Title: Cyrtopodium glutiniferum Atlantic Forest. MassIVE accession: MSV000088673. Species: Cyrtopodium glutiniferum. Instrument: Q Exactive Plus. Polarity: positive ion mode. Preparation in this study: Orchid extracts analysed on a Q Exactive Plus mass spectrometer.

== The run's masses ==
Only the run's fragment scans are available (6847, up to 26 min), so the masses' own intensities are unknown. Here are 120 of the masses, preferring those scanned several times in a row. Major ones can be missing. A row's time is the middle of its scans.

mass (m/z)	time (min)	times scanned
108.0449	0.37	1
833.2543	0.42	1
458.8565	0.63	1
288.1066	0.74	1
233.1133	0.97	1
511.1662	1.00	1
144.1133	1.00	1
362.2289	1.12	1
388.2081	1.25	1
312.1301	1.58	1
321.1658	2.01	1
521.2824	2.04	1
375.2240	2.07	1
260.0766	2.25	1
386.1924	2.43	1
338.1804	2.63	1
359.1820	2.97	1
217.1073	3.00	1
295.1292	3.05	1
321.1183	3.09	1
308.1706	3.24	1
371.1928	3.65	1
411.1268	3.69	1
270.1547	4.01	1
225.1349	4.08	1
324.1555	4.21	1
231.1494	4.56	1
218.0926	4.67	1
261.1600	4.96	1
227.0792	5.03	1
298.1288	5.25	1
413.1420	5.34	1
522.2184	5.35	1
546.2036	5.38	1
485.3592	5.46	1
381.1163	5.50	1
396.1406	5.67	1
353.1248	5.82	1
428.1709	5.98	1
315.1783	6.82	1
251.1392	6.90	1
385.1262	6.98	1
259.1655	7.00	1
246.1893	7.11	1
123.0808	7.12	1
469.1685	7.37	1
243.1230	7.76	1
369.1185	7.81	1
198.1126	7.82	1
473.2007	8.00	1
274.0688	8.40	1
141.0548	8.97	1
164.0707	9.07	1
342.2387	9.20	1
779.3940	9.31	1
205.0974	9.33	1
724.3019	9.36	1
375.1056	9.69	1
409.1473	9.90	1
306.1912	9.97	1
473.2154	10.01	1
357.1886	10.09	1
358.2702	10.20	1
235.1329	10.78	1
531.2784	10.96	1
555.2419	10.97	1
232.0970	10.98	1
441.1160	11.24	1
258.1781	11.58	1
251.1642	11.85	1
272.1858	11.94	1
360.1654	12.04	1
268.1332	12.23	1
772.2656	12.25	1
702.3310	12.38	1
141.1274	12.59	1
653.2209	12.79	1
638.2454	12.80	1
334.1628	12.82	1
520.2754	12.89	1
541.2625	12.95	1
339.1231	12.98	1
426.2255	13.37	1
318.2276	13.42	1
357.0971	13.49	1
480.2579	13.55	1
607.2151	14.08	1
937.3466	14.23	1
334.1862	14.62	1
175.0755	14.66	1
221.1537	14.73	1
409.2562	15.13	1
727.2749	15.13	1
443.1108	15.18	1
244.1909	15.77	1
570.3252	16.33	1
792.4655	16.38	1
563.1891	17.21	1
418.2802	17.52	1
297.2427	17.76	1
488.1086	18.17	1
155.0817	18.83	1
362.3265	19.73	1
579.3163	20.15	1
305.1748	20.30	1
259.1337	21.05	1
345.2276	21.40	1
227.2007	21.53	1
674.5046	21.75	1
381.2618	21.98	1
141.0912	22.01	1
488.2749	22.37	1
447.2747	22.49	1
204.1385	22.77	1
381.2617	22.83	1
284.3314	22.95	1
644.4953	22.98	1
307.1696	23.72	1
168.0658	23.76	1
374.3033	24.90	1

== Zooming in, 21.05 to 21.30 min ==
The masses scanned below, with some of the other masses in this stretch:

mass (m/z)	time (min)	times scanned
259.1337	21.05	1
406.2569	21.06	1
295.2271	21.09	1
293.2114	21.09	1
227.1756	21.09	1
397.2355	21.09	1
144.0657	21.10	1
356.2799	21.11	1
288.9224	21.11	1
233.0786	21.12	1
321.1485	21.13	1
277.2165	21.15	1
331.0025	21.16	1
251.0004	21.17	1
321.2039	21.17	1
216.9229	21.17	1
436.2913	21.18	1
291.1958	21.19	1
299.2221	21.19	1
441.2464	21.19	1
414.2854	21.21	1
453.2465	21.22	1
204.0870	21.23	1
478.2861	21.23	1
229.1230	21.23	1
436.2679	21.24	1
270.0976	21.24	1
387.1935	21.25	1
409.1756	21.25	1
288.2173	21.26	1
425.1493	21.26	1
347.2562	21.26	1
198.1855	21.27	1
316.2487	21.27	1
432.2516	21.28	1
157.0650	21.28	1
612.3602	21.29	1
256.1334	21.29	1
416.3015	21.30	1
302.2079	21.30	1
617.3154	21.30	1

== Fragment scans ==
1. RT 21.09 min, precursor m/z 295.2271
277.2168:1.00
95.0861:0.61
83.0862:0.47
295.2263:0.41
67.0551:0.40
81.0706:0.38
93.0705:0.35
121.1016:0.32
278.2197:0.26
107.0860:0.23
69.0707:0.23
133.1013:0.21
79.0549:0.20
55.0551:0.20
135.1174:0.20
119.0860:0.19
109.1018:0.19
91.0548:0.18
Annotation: Composition C18H31O3+; not identified further.

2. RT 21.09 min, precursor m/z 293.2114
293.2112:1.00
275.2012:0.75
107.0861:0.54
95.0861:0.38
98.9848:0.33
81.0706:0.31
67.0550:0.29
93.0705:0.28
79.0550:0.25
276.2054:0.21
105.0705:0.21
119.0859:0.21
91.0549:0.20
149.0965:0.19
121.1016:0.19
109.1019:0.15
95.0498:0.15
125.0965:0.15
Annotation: Assigned product ions: 275.2012 C18H27O2+, 107.0861 C8H11+. Composition C18H29O3+; not identified further.

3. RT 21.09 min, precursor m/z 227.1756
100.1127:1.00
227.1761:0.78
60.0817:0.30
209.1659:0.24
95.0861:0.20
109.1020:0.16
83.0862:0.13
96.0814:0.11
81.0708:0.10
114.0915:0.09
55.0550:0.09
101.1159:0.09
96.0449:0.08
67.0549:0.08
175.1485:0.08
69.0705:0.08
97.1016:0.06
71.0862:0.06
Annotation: Neutral losses: H2O to 209.1659. Composition C12H23N2O2+; not identified further. This scan alone may not settle the call.

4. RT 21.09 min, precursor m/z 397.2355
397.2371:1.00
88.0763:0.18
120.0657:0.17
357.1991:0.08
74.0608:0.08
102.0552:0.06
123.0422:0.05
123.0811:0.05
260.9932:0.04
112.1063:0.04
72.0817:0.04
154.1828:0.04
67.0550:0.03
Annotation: Composition C20H38KO5+; not identified further. This ion alone may not settle the call.

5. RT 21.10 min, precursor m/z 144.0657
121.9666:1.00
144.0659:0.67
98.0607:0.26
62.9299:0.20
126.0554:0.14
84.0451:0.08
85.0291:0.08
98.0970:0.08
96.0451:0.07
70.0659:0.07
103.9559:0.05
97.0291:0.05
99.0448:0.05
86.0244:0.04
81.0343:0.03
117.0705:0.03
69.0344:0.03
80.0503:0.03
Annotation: Neutral losses: H2O to 126.0554, CH2O2 to 98.0607. Fragment formulas: 126.0554 C6H8NO2+, 98.0607 C5H8NO+. Composition C6H10NO3+; not identified further. Some main peaks are unassigned, so the spectrum may be mixed.

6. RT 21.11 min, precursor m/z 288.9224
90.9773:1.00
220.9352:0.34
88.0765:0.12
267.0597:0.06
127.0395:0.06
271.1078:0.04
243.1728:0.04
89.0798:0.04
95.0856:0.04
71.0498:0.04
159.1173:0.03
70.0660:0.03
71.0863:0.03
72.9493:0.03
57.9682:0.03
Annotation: Reads as inorganic or metal-containing ion. This scan alone may not settle the call.

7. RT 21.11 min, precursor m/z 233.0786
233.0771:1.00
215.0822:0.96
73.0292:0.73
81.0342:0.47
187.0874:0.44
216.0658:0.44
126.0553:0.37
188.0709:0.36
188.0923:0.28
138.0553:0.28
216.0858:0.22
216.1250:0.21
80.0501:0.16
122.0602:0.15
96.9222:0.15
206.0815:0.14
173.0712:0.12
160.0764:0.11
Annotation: By mass alone: 138.0553 C7H8NO2+, 126.0553 C6H8NO2+, 81.0342 C5H5O+, 80.0501 C5H6N+, 73.0292 C3H5O2+.

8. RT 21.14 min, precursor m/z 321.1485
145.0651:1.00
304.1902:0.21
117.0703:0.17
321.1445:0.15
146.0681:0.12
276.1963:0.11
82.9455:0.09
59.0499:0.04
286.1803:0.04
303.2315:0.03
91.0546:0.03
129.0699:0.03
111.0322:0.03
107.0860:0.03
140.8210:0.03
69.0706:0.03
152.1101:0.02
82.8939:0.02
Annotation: By mass alone: 145.0651 C10H9O+, 117.0703 C9H9+. Candidate ion formulas, none certain: C21H21O3+ 0.48.

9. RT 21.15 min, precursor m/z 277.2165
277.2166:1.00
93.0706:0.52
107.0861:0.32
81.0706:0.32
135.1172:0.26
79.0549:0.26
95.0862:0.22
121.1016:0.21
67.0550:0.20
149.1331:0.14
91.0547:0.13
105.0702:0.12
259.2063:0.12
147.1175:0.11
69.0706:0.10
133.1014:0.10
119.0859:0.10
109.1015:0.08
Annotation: Composition C18H29O2+; not identified further.

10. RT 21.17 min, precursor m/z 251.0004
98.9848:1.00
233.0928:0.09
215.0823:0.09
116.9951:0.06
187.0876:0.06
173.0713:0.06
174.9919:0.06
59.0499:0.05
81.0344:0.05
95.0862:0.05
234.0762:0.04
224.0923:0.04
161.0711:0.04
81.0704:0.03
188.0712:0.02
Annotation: Fragments: 81.0344 C5H5O+, 59.0499 C3H7O+. Ion C6H14Cl2O4P+, likely [M+H]+ of C6H13Cl2O4P; structure open.

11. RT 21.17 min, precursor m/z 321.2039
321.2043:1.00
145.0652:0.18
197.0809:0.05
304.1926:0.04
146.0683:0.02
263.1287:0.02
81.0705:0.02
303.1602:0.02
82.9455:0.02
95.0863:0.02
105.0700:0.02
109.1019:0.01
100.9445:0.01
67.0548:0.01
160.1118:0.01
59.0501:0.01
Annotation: Tentative composition C17H30NaO4+.

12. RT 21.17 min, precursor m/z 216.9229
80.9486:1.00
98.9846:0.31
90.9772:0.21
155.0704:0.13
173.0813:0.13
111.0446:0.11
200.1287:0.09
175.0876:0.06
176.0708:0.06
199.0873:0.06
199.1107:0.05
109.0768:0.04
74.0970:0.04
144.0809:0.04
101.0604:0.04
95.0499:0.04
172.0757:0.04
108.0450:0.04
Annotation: Probably not a sample metabolite as such: salt cluster ion, C2H2O4ClNa4+. This scan alone may not settle the call.

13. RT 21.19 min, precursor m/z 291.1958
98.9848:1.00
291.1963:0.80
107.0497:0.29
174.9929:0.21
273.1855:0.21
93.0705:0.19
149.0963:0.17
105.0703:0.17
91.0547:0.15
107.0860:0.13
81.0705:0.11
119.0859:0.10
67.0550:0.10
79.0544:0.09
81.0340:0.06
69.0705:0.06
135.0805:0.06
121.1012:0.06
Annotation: Neutral losses: H2O to 273.1855. Fragments: 273.1855 C18H25O2+, 107.0497 C7H7O+, 93.0705 C7H9+. Composition C18H27O3+; not identified further.

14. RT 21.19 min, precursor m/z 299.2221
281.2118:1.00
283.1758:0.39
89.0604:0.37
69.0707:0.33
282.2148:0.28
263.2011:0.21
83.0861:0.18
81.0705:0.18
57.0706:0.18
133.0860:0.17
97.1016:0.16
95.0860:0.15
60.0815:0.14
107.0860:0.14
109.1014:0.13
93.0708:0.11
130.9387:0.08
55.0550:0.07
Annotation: Neutral losses: H2O to 281.2118, 2 H2O to 263.2011. Ion C17H31O4+, likely [M+H]+ of C17H30O4; structure open.

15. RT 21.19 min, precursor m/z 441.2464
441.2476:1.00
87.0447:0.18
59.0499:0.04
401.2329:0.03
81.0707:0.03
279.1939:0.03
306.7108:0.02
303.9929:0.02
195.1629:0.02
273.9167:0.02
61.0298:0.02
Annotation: Neutral losses: C6H10O5 to 279.1939. Ion C21H38NaO8+, likely [M+Na]+ of C21H38O8; structure open. This ion alone may not settle the call.

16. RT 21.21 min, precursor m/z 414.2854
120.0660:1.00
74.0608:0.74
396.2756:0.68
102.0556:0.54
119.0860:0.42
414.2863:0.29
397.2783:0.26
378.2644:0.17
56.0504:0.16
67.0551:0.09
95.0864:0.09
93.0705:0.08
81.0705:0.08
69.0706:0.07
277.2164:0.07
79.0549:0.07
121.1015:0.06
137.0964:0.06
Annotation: Neutral losses: H2O to 396.2756, 2 H2O to 378.2644. Assigned ions: 396.2756 C22H38NO5+, 120.0660 C4H10NO3+, 102.0556 C4H8NO2+, 74.0608 C3H8NO+. Ion C22H40NO6+, likely [M+H]+ of C22H39NO6; structure open.

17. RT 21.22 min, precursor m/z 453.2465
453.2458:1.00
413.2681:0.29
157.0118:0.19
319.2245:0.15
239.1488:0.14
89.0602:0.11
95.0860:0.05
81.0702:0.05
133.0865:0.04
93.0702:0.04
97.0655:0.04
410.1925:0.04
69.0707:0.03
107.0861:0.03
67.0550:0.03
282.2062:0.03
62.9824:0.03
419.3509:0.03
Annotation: By mass alone: 133.0865 C6H13O3+, 95.0860 C7H11+, 93.0702 C7H9+, 89.0602 C4H9O2+, 81.0702 C6H9+.

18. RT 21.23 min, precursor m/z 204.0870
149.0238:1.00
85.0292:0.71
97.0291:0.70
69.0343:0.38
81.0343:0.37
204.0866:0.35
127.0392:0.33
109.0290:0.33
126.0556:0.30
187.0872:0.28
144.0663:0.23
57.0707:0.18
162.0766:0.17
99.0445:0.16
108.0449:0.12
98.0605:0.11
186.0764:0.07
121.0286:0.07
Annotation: Neutral losses: C2H2O to 162.0766, C2H4O2 to 144.0663. Composition C8H14NO5+; not identified further.

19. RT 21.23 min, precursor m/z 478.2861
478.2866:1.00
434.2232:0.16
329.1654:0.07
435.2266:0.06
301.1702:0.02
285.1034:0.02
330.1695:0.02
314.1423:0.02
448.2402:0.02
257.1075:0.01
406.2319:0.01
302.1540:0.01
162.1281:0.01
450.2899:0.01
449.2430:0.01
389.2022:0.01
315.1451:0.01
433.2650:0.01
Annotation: Ion C32H36N3O+, likely [M+H]+ of C32H35N3O; structure open.

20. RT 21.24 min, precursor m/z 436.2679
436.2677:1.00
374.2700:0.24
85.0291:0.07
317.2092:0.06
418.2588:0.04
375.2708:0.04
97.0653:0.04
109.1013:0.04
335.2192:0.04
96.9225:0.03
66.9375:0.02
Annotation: Neutral losses: H2O to 418.2588. Ion C22H39NNaO6+, likely [M+Na]+ of C22H39NO6; structure open.

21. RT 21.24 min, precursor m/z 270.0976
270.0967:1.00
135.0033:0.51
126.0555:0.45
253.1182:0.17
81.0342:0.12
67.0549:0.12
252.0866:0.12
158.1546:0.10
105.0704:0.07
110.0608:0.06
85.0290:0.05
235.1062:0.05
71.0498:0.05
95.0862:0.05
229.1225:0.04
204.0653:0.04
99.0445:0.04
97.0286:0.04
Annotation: By mass alone: 126.0555 C6H8NO2+, 110.0608 C6H8NO+, 105.0704 C8H9+, 81.0342 C5H5O+, 67.0549 C5H7+.

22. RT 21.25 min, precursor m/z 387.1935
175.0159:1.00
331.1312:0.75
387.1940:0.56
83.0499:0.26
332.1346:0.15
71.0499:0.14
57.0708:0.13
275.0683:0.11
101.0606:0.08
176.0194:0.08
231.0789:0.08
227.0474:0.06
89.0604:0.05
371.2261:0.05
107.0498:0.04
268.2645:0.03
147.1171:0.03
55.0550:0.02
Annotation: Neutral losses: C4H8 to 331.1312. Peaks explained: 331.1312 C17H19N2O5+, 83.0499 C5H7O+. Tentative composition C21H27N2O5+.

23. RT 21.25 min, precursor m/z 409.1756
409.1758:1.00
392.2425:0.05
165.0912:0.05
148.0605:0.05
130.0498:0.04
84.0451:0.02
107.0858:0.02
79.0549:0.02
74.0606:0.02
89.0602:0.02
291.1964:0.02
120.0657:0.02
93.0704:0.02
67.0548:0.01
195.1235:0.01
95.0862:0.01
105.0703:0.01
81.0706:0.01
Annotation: By mass alone: 107.0858 C8H11+, 89.0602 C4H9O2+, 84.0451 C4H6NO+, 79.0549 C6H7+, 74.0606 C3H8NO+.

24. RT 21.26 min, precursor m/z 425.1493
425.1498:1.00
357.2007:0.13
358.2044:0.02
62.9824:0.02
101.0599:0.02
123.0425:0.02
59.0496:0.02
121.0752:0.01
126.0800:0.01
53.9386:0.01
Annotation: By mass alone: 101.0599 C5H9O2+, 59.0496 C3H7O+.

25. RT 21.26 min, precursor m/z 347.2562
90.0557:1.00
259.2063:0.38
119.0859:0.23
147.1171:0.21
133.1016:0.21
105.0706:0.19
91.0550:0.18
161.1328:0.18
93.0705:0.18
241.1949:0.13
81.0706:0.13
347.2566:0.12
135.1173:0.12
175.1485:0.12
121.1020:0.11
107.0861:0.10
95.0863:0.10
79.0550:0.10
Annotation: Fragments: 259.2063 C18H27O+, 119.0859 C9H11+. Tentative composition C22H35O3+.

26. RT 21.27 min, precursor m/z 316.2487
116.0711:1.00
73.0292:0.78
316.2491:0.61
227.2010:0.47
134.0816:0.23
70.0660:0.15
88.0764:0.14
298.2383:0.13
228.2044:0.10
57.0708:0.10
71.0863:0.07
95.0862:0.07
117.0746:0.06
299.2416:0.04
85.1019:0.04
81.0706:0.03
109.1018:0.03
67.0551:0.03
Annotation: Composition C17H34NO4+; not identified further. Class: Fatty Acyls.

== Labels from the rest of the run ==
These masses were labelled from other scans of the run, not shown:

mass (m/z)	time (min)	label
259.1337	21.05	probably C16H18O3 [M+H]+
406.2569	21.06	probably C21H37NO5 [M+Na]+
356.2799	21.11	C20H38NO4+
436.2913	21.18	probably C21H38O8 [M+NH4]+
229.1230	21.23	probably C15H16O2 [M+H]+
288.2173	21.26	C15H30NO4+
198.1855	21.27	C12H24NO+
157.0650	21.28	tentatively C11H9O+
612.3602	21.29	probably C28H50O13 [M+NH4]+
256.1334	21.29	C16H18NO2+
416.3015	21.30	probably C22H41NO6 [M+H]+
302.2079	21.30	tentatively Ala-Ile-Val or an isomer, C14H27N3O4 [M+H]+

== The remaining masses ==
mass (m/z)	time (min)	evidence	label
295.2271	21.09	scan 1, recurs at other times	C18H31O3+ (perhaps background, or a peak's tail)
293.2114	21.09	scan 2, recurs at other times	C18H29O3+ (perhaps background, or a peak's tail)
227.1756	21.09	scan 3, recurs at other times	probably C12H23N2O2+ (perhaps background, or a peak's tail)
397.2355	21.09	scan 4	probably C20H38KO5+
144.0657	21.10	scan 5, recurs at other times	probably C6H10NO3+ (the spectrum may be mixed) (perhaps background, or a peak's tail)
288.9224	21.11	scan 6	probably an inorganic or metal-containing ion
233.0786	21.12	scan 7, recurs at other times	no label (perhaps background, or a peak's tail)
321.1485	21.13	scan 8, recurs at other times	no label (perhaps background, or a peak's tail)
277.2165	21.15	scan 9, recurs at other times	C18H29O2+ (perhaps background, or a peak's tail)
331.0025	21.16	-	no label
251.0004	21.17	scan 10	probably C6H13Cl2O4P [M+H]+
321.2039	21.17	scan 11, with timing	probably [M+Na]+ of the molecule that gives 299.2221 (C17H30O4)
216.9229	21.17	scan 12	probably a salt cluster ion
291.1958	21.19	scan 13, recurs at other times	C18H27O3+ (perhaps background, or a peak's tail)
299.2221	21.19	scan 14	probably C17H30O4 [M+H]+
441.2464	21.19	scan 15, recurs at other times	probably C21H38O8 [M+Na]+ (perhaps background, or a peak's tail)
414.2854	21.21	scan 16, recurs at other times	probably C22H39NO6 [M+H]+ (perhaps background, or a peak's tail)
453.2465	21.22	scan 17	no label
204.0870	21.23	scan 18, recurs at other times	C8H14NO5+ (perhaps background, or a peak's tail)
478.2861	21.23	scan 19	probably C32H35N3O [M+H]+
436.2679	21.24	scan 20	probably C22H39NO6 [M+Na]+
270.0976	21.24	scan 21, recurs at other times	no label (perhaps background, or a peak's tail)
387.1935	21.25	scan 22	tentatively C21H27N2O5+
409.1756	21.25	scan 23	no label
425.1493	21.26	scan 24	no label
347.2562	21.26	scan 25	tentatively C22H35O3+
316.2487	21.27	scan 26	C17H34NO4+
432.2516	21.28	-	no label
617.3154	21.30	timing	probably [M+Na]+ of the molecule that gives 612.3602 (C28H50O13)

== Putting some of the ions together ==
- At 21.19 min, 2 masses probably come from one molecule, C17H30O4: 299.2221 [M+H]+ and 321.2039 [M+Na]+.
- At 21.29 min, 2 masses probably come from one molecule, C28H50O13: 612.3602 [M+NH4]+ and 617.3154 [M+Na]+.